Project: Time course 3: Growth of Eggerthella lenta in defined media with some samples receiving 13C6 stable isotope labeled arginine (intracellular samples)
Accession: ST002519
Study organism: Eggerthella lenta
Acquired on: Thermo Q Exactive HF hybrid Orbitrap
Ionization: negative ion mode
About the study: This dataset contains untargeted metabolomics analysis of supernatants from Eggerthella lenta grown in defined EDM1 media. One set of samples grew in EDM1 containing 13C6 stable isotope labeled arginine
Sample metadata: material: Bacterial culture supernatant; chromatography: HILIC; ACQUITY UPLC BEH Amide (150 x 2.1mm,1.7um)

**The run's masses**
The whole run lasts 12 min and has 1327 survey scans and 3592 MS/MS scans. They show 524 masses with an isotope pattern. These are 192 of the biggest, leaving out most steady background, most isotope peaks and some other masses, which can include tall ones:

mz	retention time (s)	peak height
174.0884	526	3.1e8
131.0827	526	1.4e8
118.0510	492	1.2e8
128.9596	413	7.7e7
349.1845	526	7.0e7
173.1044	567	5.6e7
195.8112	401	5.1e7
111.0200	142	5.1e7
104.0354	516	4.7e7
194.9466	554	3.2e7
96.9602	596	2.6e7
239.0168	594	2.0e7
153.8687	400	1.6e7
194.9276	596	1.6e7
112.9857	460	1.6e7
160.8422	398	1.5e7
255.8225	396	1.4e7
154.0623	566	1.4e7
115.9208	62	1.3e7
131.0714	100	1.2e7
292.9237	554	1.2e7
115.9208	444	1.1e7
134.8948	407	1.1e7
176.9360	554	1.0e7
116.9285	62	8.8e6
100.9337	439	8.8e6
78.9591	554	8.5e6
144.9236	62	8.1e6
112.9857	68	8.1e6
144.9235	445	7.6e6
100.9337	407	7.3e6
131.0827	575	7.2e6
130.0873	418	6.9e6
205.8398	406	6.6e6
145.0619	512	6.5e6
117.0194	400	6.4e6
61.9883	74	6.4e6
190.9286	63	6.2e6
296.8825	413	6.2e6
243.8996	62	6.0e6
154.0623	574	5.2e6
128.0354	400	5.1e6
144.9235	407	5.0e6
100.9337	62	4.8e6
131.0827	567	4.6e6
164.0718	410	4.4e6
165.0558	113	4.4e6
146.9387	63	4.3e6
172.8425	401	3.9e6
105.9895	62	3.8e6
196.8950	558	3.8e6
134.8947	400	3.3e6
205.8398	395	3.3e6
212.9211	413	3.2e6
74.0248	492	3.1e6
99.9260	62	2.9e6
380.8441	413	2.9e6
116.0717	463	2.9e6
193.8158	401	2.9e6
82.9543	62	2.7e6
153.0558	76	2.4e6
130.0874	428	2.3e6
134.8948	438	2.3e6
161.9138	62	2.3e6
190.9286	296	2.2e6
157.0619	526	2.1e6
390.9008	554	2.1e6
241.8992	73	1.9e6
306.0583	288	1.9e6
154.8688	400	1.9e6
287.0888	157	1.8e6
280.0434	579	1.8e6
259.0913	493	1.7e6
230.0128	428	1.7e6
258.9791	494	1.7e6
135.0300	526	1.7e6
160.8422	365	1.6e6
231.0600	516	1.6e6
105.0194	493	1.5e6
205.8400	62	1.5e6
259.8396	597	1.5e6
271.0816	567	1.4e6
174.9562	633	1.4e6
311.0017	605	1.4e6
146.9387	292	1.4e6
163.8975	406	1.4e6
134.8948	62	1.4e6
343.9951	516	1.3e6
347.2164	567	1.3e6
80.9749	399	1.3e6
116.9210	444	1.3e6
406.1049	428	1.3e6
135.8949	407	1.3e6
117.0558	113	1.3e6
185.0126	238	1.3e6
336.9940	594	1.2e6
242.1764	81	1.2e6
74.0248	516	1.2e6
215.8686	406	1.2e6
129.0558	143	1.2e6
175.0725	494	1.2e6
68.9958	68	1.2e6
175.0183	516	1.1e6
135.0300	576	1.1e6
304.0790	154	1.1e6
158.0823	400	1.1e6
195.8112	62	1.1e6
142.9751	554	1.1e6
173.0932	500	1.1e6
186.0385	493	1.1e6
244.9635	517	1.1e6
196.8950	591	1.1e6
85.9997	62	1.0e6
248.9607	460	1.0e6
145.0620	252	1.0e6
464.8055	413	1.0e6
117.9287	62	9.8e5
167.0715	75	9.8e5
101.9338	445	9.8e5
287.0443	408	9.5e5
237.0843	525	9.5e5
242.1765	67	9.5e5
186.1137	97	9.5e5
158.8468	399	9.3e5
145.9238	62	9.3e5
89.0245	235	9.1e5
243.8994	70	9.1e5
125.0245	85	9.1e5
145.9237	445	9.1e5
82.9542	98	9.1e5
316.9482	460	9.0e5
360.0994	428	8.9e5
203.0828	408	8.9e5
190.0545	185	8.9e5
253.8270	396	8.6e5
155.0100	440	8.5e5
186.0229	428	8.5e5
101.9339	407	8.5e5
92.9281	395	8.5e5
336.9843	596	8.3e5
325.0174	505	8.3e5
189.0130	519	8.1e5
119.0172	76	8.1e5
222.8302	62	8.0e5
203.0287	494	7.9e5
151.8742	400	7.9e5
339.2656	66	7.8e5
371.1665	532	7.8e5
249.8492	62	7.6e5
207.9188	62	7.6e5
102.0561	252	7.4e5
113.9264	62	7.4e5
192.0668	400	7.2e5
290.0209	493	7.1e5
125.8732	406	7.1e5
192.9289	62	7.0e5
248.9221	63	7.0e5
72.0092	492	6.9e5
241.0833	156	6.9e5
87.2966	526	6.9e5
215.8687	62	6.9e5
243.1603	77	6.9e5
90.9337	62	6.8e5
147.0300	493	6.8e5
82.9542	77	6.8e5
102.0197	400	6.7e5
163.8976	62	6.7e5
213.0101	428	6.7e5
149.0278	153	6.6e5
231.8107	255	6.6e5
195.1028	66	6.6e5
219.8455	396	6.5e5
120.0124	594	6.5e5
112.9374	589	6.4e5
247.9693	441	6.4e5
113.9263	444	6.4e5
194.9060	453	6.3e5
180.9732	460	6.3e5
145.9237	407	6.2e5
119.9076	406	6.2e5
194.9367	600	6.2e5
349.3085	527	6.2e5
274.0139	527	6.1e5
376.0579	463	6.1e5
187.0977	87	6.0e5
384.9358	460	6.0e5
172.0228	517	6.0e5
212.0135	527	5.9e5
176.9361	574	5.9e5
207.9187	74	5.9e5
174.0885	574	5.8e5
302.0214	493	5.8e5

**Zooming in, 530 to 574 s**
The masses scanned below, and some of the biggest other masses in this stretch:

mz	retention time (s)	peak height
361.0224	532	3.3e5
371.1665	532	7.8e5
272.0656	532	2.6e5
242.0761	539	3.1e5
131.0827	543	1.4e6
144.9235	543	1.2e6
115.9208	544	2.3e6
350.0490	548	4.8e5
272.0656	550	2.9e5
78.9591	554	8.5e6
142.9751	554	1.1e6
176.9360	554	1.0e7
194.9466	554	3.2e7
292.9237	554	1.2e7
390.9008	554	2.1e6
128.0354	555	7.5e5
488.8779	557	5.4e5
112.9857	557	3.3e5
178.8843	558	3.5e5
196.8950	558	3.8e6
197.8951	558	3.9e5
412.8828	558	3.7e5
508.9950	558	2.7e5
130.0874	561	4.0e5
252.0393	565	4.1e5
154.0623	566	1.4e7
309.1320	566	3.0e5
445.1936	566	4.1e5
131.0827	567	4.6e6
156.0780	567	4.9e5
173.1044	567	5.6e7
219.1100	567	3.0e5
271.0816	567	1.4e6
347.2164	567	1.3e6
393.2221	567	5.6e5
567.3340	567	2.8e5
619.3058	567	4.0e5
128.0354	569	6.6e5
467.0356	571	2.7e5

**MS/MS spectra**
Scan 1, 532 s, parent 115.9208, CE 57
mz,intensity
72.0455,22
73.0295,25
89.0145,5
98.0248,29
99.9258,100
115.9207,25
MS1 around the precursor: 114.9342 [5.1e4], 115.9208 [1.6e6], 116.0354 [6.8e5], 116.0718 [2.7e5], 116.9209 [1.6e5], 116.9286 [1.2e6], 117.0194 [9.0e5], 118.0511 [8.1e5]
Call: Unassigned.

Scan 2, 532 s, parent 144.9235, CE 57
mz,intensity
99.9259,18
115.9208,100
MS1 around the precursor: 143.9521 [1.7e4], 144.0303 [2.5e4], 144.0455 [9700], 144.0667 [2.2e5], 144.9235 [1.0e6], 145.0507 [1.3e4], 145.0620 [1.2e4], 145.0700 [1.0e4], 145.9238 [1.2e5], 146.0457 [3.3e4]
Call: Likely inorganic or metal-containing ion. Estimated probability 0.65.

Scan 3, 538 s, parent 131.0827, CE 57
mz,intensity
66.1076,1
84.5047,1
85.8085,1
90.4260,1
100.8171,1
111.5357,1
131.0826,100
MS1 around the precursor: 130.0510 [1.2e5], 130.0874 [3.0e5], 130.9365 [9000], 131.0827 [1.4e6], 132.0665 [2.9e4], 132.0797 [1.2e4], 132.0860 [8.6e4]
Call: Ion formula C5H11N2O2-; adduct and structure open. A better scan would help confirm this.

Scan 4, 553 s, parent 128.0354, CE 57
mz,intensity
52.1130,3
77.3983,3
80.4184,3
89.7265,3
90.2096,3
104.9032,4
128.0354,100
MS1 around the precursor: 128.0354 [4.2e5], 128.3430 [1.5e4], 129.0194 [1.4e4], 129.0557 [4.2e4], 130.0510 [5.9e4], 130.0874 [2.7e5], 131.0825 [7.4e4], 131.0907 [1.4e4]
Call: Ion formula C5H6NO3-; adduct and structure open. A better scan would help confirm this.

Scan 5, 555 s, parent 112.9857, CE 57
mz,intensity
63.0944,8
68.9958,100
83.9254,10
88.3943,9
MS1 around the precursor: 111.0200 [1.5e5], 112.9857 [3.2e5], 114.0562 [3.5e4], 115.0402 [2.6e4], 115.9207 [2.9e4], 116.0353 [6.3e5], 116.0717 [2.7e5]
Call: [M-H]- of C2HF3O2, probably Trifluoroacetic acid, O=C(O)C(F)(F)F. Estimated probability 0.72. Likely class: Carboxylic acids and derivatives.
Structure candidates for C2HF3O2 [M-H]-, most likely first: Trifluoroacetic acid, O=C(O)C(F)(F)F 0.72; 2,2-difluoro-2-hydroxyacetyl fluoride, O=C(F)C(O)(F)F 0.04; none of these 0.24
Peak formulas, by exact mass: 68.9958: CF3- (CO2 lost)

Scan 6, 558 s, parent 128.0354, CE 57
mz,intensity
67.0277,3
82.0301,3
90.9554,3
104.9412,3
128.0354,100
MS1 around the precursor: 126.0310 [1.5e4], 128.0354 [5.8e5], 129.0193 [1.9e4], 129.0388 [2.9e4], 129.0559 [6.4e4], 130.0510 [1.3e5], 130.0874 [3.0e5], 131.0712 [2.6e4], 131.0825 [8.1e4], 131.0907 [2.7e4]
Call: Ion formula C5H6NO3-; adduct and structure open.

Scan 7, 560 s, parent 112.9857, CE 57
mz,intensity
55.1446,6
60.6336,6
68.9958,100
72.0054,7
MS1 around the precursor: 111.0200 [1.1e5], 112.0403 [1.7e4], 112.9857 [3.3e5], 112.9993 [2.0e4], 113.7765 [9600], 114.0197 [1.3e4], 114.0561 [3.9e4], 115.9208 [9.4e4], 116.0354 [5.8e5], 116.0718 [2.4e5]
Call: [M-H]- of C2HF3O2, probably Trifluoroacetic acid, O=C(O)C(F)(F)F. Estimated probability 0.77. Likely class: Carboxylic acids and derivatives. A better scan would help confirm this.
Structure candidates for C2HF3O2 [M-H]-, most likely first: Trifluoroacetic acid, O=C(O)C(F)(F)F 0.77; none of these 0.23
Peak formulas, by exact mass: 68.9958: CF3- (CO2 lost)

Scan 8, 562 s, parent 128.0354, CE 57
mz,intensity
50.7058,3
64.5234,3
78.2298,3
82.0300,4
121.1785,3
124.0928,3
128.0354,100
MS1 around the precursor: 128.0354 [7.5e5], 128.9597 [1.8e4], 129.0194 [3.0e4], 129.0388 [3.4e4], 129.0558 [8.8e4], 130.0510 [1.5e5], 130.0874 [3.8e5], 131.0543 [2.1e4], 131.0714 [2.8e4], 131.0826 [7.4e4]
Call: Ion formula C5H6NO3-; adduct and structure open. A better scan would help confirm this.

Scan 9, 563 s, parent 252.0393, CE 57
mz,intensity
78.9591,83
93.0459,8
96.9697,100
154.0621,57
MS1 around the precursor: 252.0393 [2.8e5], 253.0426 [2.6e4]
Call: Tentative composition C6H11N3O6P-. Estimated probability 0.82. Likely class: Carboxylic acids and derivatives.
Peak formulas, by exact mass: 78.9591: O3P-; 93.0459: C5H5N2-; 96.9697: H2O4P-; 154.0621: C6H8N3O2- (H3PO4 lost)

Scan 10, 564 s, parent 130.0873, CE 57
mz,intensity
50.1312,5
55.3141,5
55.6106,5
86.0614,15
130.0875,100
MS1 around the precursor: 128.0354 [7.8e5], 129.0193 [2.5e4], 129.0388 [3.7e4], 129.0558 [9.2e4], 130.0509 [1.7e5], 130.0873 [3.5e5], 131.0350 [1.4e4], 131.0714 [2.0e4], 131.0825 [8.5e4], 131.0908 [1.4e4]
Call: Ion formula C6H12NO2-; adduct and structure open. A better scan would help confirm this. Estimated probability 0.98.
Peak formulas, by exact mass: 86.0614: C4H8NO- (C2H4O lost); 130.0875: C6H12NO2- precursor

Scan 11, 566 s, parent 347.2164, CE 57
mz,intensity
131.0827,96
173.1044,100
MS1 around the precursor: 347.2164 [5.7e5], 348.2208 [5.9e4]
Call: Ion formula C12H27N8O4-; adduct and structure open. Estimated probability 1.00. Likely class: Carboxylic acids and derivatives.
Peak formulas, by exact mass: 131.0827: C5H11N2O2-; 173.1044: C6H13N4O2-

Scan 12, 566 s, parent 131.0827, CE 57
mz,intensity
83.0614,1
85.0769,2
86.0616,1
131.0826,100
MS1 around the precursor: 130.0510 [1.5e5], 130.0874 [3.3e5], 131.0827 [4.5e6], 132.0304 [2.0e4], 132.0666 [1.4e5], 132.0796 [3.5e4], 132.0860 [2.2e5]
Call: Ion formula C5H11N2O2-; adduct and structure open. Estimated probability 1.00.
Peak formulas, by exact mass: 83.0614: C4H7N2- (CH4O2 lost); 85.0769: C4H9N2- (CH2O2 lost); 86.0616: C4H8NO- (CH3NO lost); 131.0826: C5H11N2O2- precursor

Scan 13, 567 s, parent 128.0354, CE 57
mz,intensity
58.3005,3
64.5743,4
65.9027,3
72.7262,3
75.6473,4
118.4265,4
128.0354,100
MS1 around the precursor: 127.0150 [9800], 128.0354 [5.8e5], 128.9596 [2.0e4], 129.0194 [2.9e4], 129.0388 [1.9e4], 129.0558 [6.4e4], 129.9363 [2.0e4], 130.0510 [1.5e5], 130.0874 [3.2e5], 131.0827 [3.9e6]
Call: Ion formula C5H6NO3-; adduct and structure open. A better scan would help confirm this.

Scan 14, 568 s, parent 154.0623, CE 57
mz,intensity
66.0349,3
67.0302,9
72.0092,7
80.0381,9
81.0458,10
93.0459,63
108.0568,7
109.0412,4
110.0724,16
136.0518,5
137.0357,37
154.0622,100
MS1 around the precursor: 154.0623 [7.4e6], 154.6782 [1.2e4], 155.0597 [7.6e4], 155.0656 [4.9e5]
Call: C6H9N3O2, seen as [M-H]-. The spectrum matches histidine, NC(Cc1cnc[nH]1)C(=O)O (MSI level 2). Belongs to Organic acids and derivatives > Carboxylic acids and derivatives.
Peak formulas, by exact mass: 66.0349: C4H4N- (C2H4N2O2 lost); 67.0302: C3H3N2- (C3H5NO2 lost); 72.0092: C2H2NO2- (C4H6N2 lost); 80.0381: C4H4N2-•; 81.0458: C4H5N2- from *Cc1cnc[nH]1; 93.0459: C5H5N2- (CH3NO2 lost); 108.0568: C5H6N3- (CH2O2 lost); 109.0412: C5H5N2O- (CH3NO lost); 110.0724: C5H8N3- (CO2 lost); 136.0518: C6H6N3O- (H2O lost); 137.0357: C6H5N2O2- (NH3 lost); 154.0622: C6H8N3O2- precursor

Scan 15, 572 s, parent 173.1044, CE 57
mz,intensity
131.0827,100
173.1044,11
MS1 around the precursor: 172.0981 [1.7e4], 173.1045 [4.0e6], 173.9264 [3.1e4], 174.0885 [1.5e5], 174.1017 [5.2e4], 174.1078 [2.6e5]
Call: Ion formula C6H13N4O2-; adduct and structure open. Estimated probability 1.00. Likely class: Carboxylic acids and derivatives.
Peak formulas, by exact mass: 131.0827: C5H11N2O2- (CH2N2 lost); 173.1044: C6H13N4O2- precursor

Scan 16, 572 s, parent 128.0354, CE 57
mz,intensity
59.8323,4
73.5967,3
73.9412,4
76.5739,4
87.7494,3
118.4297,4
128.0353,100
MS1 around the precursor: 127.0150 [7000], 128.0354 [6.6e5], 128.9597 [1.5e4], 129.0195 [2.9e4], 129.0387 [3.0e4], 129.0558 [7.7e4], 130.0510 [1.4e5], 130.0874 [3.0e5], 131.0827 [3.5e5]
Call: Tentative composition C5H6NO3-. A better scan would help confirm this.

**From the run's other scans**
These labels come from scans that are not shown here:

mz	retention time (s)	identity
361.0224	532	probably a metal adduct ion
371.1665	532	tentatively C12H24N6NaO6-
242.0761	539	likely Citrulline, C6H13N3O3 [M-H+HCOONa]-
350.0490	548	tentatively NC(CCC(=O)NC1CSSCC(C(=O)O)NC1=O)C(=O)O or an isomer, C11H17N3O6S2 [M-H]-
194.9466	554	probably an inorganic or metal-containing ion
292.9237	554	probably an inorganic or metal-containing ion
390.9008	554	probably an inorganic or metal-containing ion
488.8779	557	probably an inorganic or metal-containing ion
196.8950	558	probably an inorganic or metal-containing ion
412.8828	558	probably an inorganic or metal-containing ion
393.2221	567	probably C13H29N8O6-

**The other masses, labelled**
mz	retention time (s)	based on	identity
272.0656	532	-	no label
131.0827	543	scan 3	probably C5H11N2O2-
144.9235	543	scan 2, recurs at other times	probably an inorganic or metal-containing ion (perhaps background, or a peak's tail)
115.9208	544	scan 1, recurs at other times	no label (perhaps background, or a peak's tail)
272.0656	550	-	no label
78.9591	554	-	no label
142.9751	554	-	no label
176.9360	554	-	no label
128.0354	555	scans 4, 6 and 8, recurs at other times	probably C5H6NO3- (perhaps background, or a peak's tail)
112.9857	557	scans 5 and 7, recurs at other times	likely Trifluoroacetic acid, C2HF3O2 [M-H]-, usually a lab contaminant (perhaps background, or a peak's tail)
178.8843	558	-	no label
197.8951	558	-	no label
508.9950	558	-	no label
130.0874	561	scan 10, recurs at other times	probably C6H12NO2- (perhaps background, or a peak's tail)
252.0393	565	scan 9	tentatively C6H11N3O6P-
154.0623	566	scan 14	putatively histidine, C6H9N3O2 [M-H]-
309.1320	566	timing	probably [2M-H]- of the molecule that gives 154.0623 (putatively histidine)
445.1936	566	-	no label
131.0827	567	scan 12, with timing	C5H11N2O2-, probably an in-source fragment of the molecule that gives 173.1044 (C6H14N4O2)
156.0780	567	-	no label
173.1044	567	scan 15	C6H13N4O2-, which with 219.1100, 347.2164 and 131.0827 fits [M-H]- of C6H14N4O2
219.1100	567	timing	probably [M+HCOO]- of the molecule that gives 173.1044 (C6H14N4O2)
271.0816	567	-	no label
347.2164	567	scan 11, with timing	probably [2M-H]- of the molecule that gives 173.1044 (C6H14N4O2)
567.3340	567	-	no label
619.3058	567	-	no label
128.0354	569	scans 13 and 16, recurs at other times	probably C5H6NO3- (perhaps background, or a peak's tail)
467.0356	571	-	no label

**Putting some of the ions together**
- At 566 s, 2 masses probably come from one molecule, putatively histidine (C6H9N3O2): 154.0623 [M-H]- and 309.1320 [2M-H]-.
- At 567 s, 4 masses probably come from one molecule, C6H14N4O2: 173.1044 [M-H]-, 219.1100 [M+HCOO]-, 347.2164 [2M-H]- and 131.0827 fragment.